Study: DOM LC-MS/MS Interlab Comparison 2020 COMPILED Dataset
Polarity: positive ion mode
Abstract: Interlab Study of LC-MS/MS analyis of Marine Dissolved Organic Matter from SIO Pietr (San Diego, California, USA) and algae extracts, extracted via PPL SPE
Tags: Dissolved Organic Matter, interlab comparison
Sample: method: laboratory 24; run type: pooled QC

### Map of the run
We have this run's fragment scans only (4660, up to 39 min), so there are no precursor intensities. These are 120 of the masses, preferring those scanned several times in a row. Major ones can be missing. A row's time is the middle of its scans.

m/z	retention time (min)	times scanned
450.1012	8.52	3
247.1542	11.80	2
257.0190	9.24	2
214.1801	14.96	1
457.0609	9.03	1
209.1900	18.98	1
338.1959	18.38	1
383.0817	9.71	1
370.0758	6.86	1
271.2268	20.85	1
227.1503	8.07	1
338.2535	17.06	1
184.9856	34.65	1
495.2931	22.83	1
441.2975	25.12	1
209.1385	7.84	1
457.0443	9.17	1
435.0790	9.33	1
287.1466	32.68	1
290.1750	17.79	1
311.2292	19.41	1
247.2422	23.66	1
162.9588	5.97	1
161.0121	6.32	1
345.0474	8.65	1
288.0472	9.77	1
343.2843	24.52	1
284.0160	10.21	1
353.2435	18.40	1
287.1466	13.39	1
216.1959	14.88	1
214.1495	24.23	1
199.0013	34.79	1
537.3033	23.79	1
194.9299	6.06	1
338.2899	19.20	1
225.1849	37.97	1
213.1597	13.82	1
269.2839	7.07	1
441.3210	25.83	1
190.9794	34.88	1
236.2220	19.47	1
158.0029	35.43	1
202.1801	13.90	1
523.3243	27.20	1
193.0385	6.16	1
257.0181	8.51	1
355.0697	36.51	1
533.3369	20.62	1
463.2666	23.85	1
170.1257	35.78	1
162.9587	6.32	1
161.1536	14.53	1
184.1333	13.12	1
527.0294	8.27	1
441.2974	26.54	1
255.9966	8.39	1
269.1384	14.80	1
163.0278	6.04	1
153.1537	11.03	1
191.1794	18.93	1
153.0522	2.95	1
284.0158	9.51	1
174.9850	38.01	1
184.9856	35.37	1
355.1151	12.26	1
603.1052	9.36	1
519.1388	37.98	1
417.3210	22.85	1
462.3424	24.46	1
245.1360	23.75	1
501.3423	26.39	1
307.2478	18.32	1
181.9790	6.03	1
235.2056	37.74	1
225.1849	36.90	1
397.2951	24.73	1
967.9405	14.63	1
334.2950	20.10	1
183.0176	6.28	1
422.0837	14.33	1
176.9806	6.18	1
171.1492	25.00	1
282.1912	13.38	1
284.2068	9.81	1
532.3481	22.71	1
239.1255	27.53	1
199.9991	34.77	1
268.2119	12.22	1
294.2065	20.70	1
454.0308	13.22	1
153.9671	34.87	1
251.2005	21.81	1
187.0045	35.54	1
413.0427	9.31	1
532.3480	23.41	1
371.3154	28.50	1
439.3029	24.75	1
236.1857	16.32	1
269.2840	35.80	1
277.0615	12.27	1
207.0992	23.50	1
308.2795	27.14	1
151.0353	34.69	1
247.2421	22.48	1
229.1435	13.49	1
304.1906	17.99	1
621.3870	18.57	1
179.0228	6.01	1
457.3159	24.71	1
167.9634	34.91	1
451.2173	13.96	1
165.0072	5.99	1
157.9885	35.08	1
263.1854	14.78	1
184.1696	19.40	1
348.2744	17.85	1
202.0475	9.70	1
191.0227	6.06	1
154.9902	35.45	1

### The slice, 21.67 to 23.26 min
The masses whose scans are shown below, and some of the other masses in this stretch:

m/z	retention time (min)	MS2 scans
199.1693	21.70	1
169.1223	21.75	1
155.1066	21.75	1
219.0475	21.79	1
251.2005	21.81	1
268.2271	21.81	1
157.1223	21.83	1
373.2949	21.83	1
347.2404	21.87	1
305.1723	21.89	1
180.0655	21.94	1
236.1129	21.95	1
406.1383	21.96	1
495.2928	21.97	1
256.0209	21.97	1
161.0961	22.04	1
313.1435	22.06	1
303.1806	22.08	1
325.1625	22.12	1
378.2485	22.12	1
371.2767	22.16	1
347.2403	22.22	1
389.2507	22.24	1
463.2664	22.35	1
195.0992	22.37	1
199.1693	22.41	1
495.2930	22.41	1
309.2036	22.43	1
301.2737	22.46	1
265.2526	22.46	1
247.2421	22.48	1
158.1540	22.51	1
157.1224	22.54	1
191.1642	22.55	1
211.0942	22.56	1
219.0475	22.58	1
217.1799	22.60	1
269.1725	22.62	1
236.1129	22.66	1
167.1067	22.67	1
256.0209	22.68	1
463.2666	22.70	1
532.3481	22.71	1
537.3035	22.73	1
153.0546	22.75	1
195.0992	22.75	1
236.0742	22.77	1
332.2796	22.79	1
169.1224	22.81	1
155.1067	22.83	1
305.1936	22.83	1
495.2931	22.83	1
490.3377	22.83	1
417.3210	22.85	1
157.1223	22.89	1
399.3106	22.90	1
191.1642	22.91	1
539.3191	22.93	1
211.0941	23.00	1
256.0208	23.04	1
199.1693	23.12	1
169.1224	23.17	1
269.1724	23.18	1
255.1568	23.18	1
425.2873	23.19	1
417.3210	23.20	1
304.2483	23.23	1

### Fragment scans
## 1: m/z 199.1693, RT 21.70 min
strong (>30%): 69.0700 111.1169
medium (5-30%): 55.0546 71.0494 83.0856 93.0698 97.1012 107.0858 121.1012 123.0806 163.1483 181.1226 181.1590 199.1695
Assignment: Ion formula C12H23O2+; adduct and structure open. Confidence 1.00.
Fragment ions:
199.1695 precursor
181.1590 C12H21O+
163.1483 C12H19+
121.1012 C9H13+
111.1169 C8H15+
107.0858 C8H11+
97.1012 C7H13+
93.0698 C7H9+
83.0856 C6H11+
71.0494 C4H7O+
69.0700 C5H9+
55.0546 C4H7+

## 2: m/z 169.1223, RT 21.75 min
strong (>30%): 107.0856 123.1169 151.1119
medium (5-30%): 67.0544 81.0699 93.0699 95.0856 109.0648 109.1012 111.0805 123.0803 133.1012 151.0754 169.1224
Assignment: Likely formula C10H16O2 ([M+H]+, ion C10H17O2+). Confidence 0.97.
Fragment ions:
169.1224 precursor
151.1119 C10H15O+
133.1012 C10H13+
123.1169 C9H15+
123.0803 C8H11O+
111.0805 C7H11O+
109.1012 C8H13+
109.0648 C7H9O+
107.0856 C8H11+
95.0856 C7H11+
93.0699 C7H9+
81.0699 C6H9+
67.0544 C5H7+

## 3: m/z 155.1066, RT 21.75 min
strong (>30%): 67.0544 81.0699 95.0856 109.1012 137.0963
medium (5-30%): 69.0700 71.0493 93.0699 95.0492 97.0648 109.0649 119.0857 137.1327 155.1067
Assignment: Likely formula C9H14O2 ([M+H]+, ion C9H15O2+). Confidence 0.82.
Fragment ions:
155.1067 precursor
137.0963 C9H13O+
119.0857 C9H11+
109.1012 C8H13+
109.0649 C7H9O+
97.0648 C6H9O+
95.0856 C7H11+
95.0492 C6H7O+
93.0699 C7H9+
81.0699 C6H9+
71.0493 C4H7O+
69.0700 C5H9+
67.0544 C5H7+
Candidates for C9H14O2 [M+H]+, with the chance of each:
5-pent-1-enyloxolan-2-one, CCCC=CC1CCC(=O)O1 18%
not listed 82%

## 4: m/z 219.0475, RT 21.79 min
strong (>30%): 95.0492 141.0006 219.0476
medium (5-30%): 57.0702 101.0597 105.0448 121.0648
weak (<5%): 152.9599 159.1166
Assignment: Ion formula C12H11O2S+; adduct and structure open. Confidence 1.00.
Fragment ions:
219.0476 precursor
141.0006 C6H5O2S+
121.0648 C8H9O+
95.0492 C6H7O+

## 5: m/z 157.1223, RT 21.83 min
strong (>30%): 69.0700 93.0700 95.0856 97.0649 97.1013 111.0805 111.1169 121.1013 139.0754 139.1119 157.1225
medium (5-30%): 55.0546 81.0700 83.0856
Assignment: Likely formula C9H16O2 ([M+H]+, ion C9H17O2+). Confidence 0.93.
Fragment ions:
157.1225 precursor
139.1119 C9H15O+
121.1013 C9H13+
111.1169 C8H15+
111.0805 C7H11O+
97.1013 C7H13+
97.0649 C6H9O+
95.0856 C7H11+
93.0700 C7H9+
83.0856 C6H11+
81.0700 C6H9+
69.0700 C5H9+
55.0546 C4H7+
Candidates for C9H16O2 [M+H]+, with the chance of each:
Delta-nonalactone, CCCCC1CCCC(=O)O1 10%
Allyl hexanoate, C=CCOC(=O)CCCCC 8%
Hept-trans-2-en-1-yl acetate, CCCCC=CCOC(C)=O 6%
8-ethyloxocan-2-one, CCC1CCCCCC(=O)O1 6%
-Nonanolactone, CCCCCC1CCC(=O)O1 5%
not listed 65%

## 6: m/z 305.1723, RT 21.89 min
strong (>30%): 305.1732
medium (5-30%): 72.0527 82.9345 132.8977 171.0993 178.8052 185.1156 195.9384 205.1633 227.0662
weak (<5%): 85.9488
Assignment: Ion formula C16H26NaO4+; adduct and structure open. Another ion of the same compound would help confirm this.

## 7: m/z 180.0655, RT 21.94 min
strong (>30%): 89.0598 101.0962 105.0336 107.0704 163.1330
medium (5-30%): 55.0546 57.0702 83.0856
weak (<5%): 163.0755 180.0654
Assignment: Ion formula C9H10NO3+; adduct and structure open. Some main peaks are unassigned, so the spectrum may be mixed.

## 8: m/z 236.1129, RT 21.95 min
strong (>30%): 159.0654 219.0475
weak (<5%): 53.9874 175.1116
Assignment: [M+NH4]+ of C9H14O6; a weak lead is triacetin, CC(=O)OCC(COC(C)=O)OC(C)=O or something close to it. Confidence 0.52.
Fragment ions:
159.0654 C7H11O4+
Candidates for C9H14O6 [M+NH4]+, with the chance of each:
triacetin, CC(=O)OCC(COC(C)=O)OC(C)=O 41%
not listed 59%

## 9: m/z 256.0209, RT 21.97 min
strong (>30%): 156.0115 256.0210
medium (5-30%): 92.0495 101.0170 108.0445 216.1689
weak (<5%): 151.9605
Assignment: [M+H]+ of C9H9N3O2S2; best candidate, uncertain: Sulfathiazole, Nc1ccc(S(=O)(=O)Nc2nccs2)cc1. Confidence 0.67.
Fragment ions:
256.0210 precursor
156.0115 C6H6NO2S+
108.0445 C6H6NO+
101.0170 C3H5N2S+
92.0495 C6H6N+
Candidates for C9H9N3O2S2 [M+H]+, with the chance of each:
Sulfathiazole, Nc1ccc(S(=O)(=O)Nc2nccs2)cc1 67%
not listed 33%

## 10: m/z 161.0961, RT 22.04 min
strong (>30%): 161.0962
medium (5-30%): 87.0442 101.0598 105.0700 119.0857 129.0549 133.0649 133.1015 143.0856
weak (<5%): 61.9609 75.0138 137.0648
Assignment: Ion formula C11H13O+; adduct and structure open. May be an in-source fragment.

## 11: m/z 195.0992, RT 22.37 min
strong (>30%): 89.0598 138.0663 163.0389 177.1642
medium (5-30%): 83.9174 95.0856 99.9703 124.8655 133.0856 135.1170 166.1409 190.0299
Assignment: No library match. No confident formula. By mass alone: 138.0663 C6H8N3O+, 133.0856 C6H13O3+, 95.0856 C7H11+, 89.0598 C4H9O2+. Commonly read as 89.0598 (polyethylene glycol unit), though other structures fit.

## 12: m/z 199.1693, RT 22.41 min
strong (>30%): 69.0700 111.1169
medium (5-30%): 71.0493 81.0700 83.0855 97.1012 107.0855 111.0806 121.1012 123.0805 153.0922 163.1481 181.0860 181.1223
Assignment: Likely formula C12H22O2 ([M+H]+, ion C12H23O2+). Confidence 0.70.
Fragment ions:
163.1481 C12H19+
121.1012 C9H13+
111.1169 C8H15+
111.0806 C7H11O+
107.0855 C8H11+
97.1012 C7H13+
83.0855 C6H11+
81.0700 C6H9+
71.0493 C4H7O+
69.0700 C5H9+

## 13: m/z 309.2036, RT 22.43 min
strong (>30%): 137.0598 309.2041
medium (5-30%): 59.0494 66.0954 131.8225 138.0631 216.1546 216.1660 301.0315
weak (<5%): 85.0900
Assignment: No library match. No confident formula. By mass alone: 59.0494 C3H7O+.

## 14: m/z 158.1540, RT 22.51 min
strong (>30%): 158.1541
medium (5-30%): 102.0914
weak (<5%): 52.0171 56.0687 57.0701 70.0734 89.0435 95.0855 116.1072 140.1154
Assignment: Likely formula C9H19NO ([M+H]+, ion C9H20NO+). Confidence 0.88.
Fragment ions:
158.1541 precursor
116.1072 C6H14NO+
102.0914 C5H12NO+
95.0855 C7H11+
57.0701 C4H9+

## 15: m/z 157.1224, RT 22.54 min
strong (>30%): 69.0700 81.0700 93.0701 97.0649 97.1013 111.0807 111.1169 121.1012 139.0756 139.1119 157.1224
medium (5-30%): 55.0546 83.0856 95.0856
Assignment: Likely formula C9H16O2 ([M+H]+, ion C9H17O2+). Confidence 0.94.
Fragment ions:
157.1224 precursor
139.1119 C9H15O+
121.1012 C9H13+
111.1169 C8H15+
111.0807 C7H11O+
97.1013 C7H13+
97.0649 C6H9O+
95.0856 C7H11+
93.0701 C7H9+
83.0856 C6H11+
81.0700 C6H9+
69.0700 C5H9+
55.0546 C4H7+
Candidates for C9H16O2 [M+H]+, with the chance of each:
Hept-trans-2-en-1-yl acetate, CCCCC=CCOC(C)=O 3%
hex-2-en-1-yl propanoate, CCCC=CCOC(=O)CC 3%
Delta-nonalactone, CCCCC1CCCC(=O)O1 3%
Allyl hexanoate, C=CCOC(=O)CCCCC 3%
not listed 88%

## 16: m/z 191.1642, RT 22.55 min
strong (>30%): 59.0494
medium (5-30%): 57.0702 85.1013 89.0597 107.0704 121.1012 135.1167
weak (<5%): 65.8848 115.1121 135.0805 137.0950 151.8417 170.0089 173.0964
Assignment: Likely formula C10H22O3 ([M+H]+, ion C10H23O3+). Confidence 0.96.
Fragment ions:
121.1012 C9H13+
115.1121 C7H15O+
107.0704 C4H11O3+
89.0597 C4H9O2+
85.1013 C6H13+
59.0494 C3H7O+
57.0702 C4H9+

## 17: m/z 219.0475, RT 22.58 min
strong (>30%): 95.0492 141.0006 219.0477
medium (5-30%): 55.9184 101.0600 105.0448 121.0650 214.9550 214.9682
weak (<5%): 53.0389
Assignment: [M+H]+ of C12H10O2S, probably Diphenylsulfone, O=S(=O)(c1ccccc1)c1ccccc1. Confidence 0.86.
Fragment ions:
219.0477 precursor
141.0006 C6H5O2S+
121.0650 C8H9O+
95.0492 C6H7O+
53.0389 C4H5+
Candidates for C12H10O2S [M+H]+, with the chance of each:
Diphenylsulfone, O=S(=O)(c1ccccc1)c1ccccc1 86%
not listed 14%

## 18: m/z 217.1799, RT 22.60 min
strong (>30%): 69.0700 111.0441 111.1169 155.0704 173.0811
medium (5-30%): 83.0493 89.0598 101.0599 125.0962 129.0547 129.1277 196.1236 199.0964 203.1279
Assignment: Likely formula C12H24O3 ([M+H]+, ion C12H25O3+).

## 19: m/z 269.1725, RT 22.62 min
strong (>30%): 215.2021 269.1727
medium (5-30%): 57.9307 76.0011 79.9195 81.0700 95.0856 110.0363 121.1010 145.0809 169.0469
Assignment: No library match. No confident formula.

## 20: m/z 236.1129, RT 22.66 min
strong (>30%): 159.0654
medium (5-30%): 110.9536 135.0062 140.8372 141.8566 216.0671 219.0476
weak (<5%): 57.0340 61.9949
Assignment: [M+NH4]+ of C9H14O6, probably triacetin, CC(=O)OCC(COC(C)=O)OC(C)=O. This scan alone may not settle the call. Confidence 0.78.
Fragment ions:
159.0654 C7H11O4+
57.0340 C3H5O+
Candidates for C9H14O6 [M+NH4]+, with the chance of each:
triacetin, CC(=O)OCC(COC(C)=O)OC(C)=O 78%
1,1-diacetyloxypropan-2-yl acetate, CC(=O)OC(C)C(OC(C)=O)OC(C)=O 4%
not listed 18%

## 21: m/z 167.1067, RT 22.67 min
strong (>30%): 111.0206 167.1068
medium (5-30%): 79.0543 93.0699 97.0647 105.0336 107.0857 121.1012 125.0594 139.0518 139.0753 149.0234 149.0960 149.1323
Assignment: Ion formula C10H15O2+; adduct and structure open.

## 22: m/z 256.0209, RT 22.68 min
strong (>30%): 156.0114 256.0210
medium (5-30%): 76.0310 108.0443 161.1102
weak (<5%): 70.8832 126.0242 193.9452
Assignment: [M+H]+ of C9H9N3O2S2, probably Sulfathiazole, Nc1ccc(S(=O)(=O)Nc2nccs2)cc1. Confidence 0.81. Likely class: Benzene and substituted derivatives.
Fragment ions:
256.0210 precursor
156.0114 C6H6NO2S+
108.0443 C6H6NO+
Candidates for C9H9N3O2S2 [M+H]+, with the chance of each:
Sulfathiazole, Nc1ccc(S(=O)(=O)Nc2nccs2)cc1 81%
thiazosulfone, Nc1ccc(S(=O)(=O)c2cnc(N)s2)cc1 7%
not listed 12%

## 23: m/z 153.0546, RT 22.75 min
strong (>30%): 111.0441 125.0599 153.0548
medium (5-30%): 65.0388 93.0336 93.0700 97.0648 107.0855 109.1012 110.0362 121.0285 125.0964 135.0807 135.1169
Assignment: Likely formula C8H8O3 ([M+H]+, ion C8H9O3+). Confidence 0.72.
Fragment ions:
153.0548 precursor
125.0599 C7H9O2+
121.0285 C7H5O2+
111.0441 C6H7O2+
97.0648 C6H9O+
93.0336 C6H5O+
65.0388 C5H5+

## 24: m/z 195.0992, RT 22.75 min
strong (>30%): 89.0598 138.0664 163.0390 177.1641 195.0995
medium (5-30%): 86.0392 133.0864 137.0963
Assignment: Ion formula C9H16NaO3+; adduct and structure open. Another ion of the same compound would help confirm this.

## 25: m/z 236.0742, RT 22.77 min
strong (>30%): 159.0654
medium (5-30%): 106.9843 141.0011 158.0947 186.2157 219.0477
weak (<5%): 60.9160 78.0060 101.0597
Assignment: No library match. No confident formula. Losses from the precursor: NH3 to 219.0477.

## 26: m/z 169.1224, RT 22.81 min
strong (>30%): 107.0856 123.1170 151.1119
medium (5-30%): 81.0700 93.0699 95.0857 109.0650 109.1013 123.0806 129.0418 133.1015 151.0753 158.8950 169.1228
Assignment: Likely formula C10H16O2 ([M+H]+, ion C10H17O2+). Confidence 0.94.
Fragment ions:
169.1228 precursor
151.1119 C10H15O+
133.1015 C10H13+
123.1170 C9H15+
123.0806 C8H11O+
109.1013 C8H13+
109.0650 C7H9O+
107.0856 C8H11+
95.0857 C7H11+
93.0699 C7H9+
81.0700 C6H9+

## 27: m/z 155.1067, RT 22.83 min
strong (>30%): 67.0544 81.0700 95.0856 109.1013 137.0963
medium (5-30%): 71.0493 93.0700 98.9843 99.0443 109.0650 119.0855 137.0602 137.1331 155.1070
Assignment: Likely formula C9H14O2 ([M+H]+, ion C9H15O2+). Confidence 0.80.
Fragment ions:
155.1070 precursor
137.0963 C9H13O+
119.0855 C9H11+
109.1013 C8H13+
109.0650 C7H9O+
99.0443 C5H7O2+
95.0856 C7H11+
93.0700 C7H9+
81.0700 C6H9+
71.0493 C4H7O+
67.0544 C5H7+
Candidates for C9H14O2 [M+H]+, with the chance of each:
5-pent-1-enyloxolan-2-one, CCCC=CC1CCC(=O)O1 17%
not listed 83%

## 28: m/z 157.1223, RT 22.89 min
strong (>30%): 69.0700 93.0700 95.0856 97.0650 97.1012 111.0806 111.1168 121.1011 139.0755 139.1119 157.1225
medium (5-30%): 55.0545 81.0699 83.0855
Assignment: Likely formula C9H16O2 ([M+H]+, ion C9H17O2+). Confidence 0.94.
Fragment ions:
157.1225 precursor
139.1119 C9H15O+
121.1011 C9H13+
111.1168 C8H15+
111.0806 C7H11O+
97.1012 C7H13+
97.0650 C6H9O+
95.0856 C7H11+
93.0700 C7H9+
83.0855 C6H11+
81.0699 C6H9+
69.0700 C5H9+
55.0545 C4H7+
Candidates for C9H16O2 [M+H]+, with the chance of each:
Hept-trans-2-en-1-yl acetate, CCCCC=CCOC(C)=O 3%
hex-2-en-1-yl propanoate, CCCC=CCOC(=O)CC 3%
Delta-nonalactone, CCCCC1CCCC(=O)O1 3%
Allyl hexanoate, C=CCOC(=O)CCCCC 3%
not listed 88%

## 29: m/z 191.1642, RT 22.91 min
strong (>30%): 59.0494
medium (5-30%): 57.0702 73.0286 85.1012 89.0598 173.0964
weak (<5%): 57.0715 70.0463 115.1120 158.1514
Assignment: Likely formula C10H22O3 ([M+H]+, ion C10H23O3+). Confidence 0.97.
Fragment ions:
115.1120 C7H15O+
89.0598 C4H9O2+
85.1012 C6H13+
73.0286 C3H5O2+
59.0494 C3H7O+
57.0702 C4H9+

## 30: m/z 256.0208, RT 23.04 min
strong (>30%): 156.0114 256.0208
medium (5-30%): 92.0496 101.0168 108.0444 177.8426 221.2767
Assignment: [M+H]+ of C9H9N3O2S2: Sulfathiazole, Nc1ccc(S(=O)(=O)Nc2nccs2)cc1, or an isomer much like it. Confidence 0.92.
Fragment ions:
256.0208 precursor
156.0114 C6H6NO2S+
108.0444 C6H6NO+
101.0168 C3H5N2S+
92.0496 C6H6N+
Candidates for C9H9N3O2S2 [M+H]+, with the chance of each:
Sulfathiazole, Nc1ccc(S(=O)(=O)Nc2nccs2)cc1 29%
not listed 71%

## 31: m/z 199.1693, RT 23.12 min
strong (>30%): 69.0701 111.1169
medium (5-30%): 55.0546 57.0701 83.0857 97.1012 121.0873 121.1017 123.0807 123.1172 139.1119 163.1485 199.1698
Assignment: Ion formula C12H23O2+; adduct and structure open. Confidence 1.00.
Fragment ions:
199.1698 precursor
163.1485 C12H19+
139.1119 C9H15O+
123.1172 C9H15+
121.1017 C9H13+
111.1169 C8H15+
97.1012 C7H13+
83.0857 C6H11+
69.0701 C5H9+
57.0701 C4H9+
55.0546 C4H7+

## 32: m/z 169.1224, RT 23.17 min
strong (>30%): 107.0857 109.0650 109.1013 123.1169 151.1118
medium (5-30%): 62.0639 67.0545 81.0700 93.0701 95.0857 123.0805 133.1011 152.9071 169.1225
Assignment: Likely formula C10H16O2 ([M+H]+, ion C10H17O2+). Confidence 0.94.
Fragment ions:
169.1225 precursor
151.1118 C10H15O+
133.1011 C10H13+
123.1169 C9H15+
123.0805 C8H11O+
109.1013 C8H13+
109.0650 C7H9O+
107.0857 C8H11+
95.0857 C7H11+
93.0701 C7H9+
81.0700 C6H9+
67.0545 C5H7+

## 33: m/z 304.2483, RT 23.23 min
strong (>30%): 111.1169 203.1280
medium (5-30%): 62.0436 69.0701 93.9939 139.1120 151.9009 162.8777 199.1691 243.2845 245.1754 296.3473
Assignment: [M+NH4]+ of C16H30O4; a weak lead is Diisopropyl sebacate, CC(C)OC(=O)CCCCCCCCC(=O)OC(C)C or something close to it. Confidence 0.58.
Fragment ions:
245.1754 C13H25O4+
203.1280 C10H19O4+
199.1691 C12H23O2+
139.1120 C9H15O+
111.1169 C8H15+
69.0701 C5H9+

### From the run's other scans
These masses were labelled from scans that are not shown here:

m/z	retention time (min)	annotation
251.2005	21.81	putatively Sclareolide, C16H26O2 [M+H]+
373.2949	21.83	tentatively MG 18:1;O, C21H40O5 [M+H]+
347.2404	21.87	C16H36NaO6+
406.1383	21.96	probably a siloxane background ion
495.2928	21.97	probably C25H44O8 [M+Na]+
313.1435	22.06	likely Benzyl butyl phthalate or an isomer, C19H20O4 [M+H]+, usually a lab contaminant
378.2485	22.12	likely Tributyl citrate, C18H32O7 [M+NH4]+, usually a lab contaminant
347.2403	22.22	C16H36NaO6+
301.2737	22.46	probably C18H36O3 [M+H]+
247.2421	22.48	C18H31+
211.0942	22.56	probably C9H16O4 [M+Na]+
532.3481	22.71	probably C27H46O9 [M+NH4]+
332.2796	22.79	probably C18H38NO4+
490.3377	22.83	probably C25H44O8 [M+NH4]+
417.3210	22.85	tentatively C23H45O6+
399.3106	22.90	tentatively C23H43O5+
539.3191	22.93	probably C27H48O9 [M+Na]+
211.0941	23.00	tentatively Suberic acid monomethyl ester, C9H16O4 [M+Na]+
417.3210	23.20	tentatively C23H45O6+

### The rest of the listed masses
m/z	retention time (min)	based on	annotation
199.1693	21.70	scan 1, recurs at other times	C12H23O2+ (perhaps background, or a peak's tail)
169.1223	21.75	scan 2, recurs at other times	probably C10H16O2 [M+H]+ (perhaps background, or a peak's tail)
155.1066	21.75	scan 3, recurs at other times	probably C9H14O2 [M+H]+ (perhaps background, or a peak's tail)
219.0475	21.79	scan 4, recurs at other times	C12H11O2S+ (perhaps background, or a peak's tail)
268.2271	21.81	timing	probably [M+NH4]+ of the molecule that gives 251.2005 (putatively Sclareolide)
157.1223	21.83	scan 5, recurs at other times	probably C9H16O2 [M+H]+ (perhaps background, or a peak's tail)
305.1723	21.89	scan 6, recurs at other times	probably C16H26NaO4+ (perhaps background, or a peak's tail)
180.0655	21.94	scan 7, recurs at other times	probably C9H10NO3+ (the spectrum may be mixed) (perhaps background, or a peak's tail)
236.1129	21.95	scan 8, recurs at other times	tentatively triacetin or an isomer, C9H14O6 [M+NH4]+ (perhaps background, or a peak's tail)
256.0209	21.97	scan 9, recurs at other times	tentatively Sulfathiazole, C9H9N3O2S2 [M+H]+, often an added standard (perhaps background, or a peak's tail)
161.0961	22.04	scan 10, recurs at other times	probably C11H13O+ (perhaps background, or a peak's tail)
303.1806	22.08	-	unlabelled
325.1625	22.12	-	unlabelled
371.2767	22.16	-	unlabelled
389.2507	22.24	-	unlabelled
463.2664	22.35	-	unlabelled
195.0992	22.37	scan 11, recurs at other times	unlabelled (perhaps background, or a peak's tail)
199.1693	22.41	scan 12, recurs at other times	probably C12H22O2 [M+H]+ (perhaps background, or a peak's tail)
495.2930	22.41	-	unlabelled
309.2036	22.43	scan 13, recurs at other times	unlabelled (perhaps background, or a peak's tail)
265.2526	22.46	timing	probably [M+H-2H2O]+ of the molecule that gives 301.2737 (C18H36O3)
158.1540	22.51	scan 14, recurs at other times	probably C9H19NO [M+H]+ (perhaps background, or a peak's tail)
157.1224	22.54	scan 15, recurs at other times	probably C9H16O2 [M+H]+ (perhaps background, or a peak's tail)
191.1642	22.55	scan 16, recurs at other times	probably C10H22O3 [M+H]+ (perhaps background, or a peak's tail)
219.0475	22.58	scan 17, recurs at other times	likely Diphenylsulfone, C12H10O2S [M+H]+, usually a lab contaminant (perhaps background, or a peak's tail)
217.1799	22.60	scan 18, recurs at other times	probably C12H24O3 [M+H]+ (perhaps background, or a peak's tail)
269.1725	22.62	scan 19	unlabelled
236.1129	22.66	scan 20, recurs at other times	likely triacetin, C9H14O6 [M+NH4]+ (perhaps background, or a peak's tail)
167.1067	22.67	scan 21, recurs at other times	probably C10H15O2+ (perhaps background, or a peak's tail)
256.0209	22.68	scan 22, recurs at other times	likely Sulfathiazole, C9H9N3O2S2 [M+H]+, often an added standard (perhaps background, or a peak's tail)
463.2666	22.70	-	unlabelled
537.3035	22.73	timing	probably [M+Na]+ of the molecule that gives 532.3481 (C27H46O9)
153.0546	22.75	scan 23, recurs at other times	probably C8H8O3 [M+H]+ (perhaps background, or a peak's tail)
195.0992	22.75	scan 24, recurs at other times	probably C9H16NaO3+ (perhaps background, or a peak's tail)
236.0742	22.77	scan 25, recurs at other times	unlabelled (perhaps background, or a peak's tail)
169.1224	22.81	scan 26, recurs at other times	probably C10H16O2 [M+H]+ (perhaps background, or a peak's tail)
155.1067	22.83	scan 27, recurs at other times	probably C9H14O2 [M+H]+ (perhaps background, or a peak's tail)
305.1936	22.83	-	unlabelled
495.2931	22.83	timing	probably [M+Na]+ of the molecule that gives 490.3377 (C25H44O8)
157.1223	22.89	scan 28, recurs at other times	probably C9H16O2 [M+H]+ (perhaps background, or a peak's tail)
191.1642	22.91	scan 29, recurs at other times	probably C10H22O3 [M+H]+ (perhaps background, or a peak's tail)
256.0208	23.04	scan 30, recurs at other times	Sulfathiazole or an isomer, C9H9N3O2S2 [M+H]+, often an added standard (perhaps background, or a peak's tail)
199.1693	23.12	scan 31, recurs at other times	C12H23O2+ (perhaps background, or a peak's tail)
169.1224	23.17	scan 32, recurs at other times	probably C10H16O2 [M+H]+ (perhaps background, or a peak's tail)
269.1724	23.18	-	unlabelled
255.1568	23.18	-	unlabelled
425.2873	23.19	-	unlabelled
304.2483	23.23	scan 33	tentatively Diisopropyl sebacate or an isomer, C16H30O4 [M+NH4]+, usually a lab contaminant

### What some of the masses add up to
- At 21.81 min, 2 masses probably come from one molecule, putatively Sclareolide (C16H26O2): 251.2005 [M+H]+ and 268.2271 [M+NH4]+.
- At 22.46 min, 2 masses probably come from one molecule, C18H36O3: 301.2737 [M+H]+ and 265.2526 [M+H-2H2O]+.
- At 22.71 min, 2 masses probably come from one molecule, C27H46O9: 532.3481 [M+NH4]+ and 537.3035 [M+Na]+.
- At 22.83 min, 2 masses probably come from one molecule, C25H44O8: 490.3377 [M+NH4]+ and 495.2931 [M+Na]+.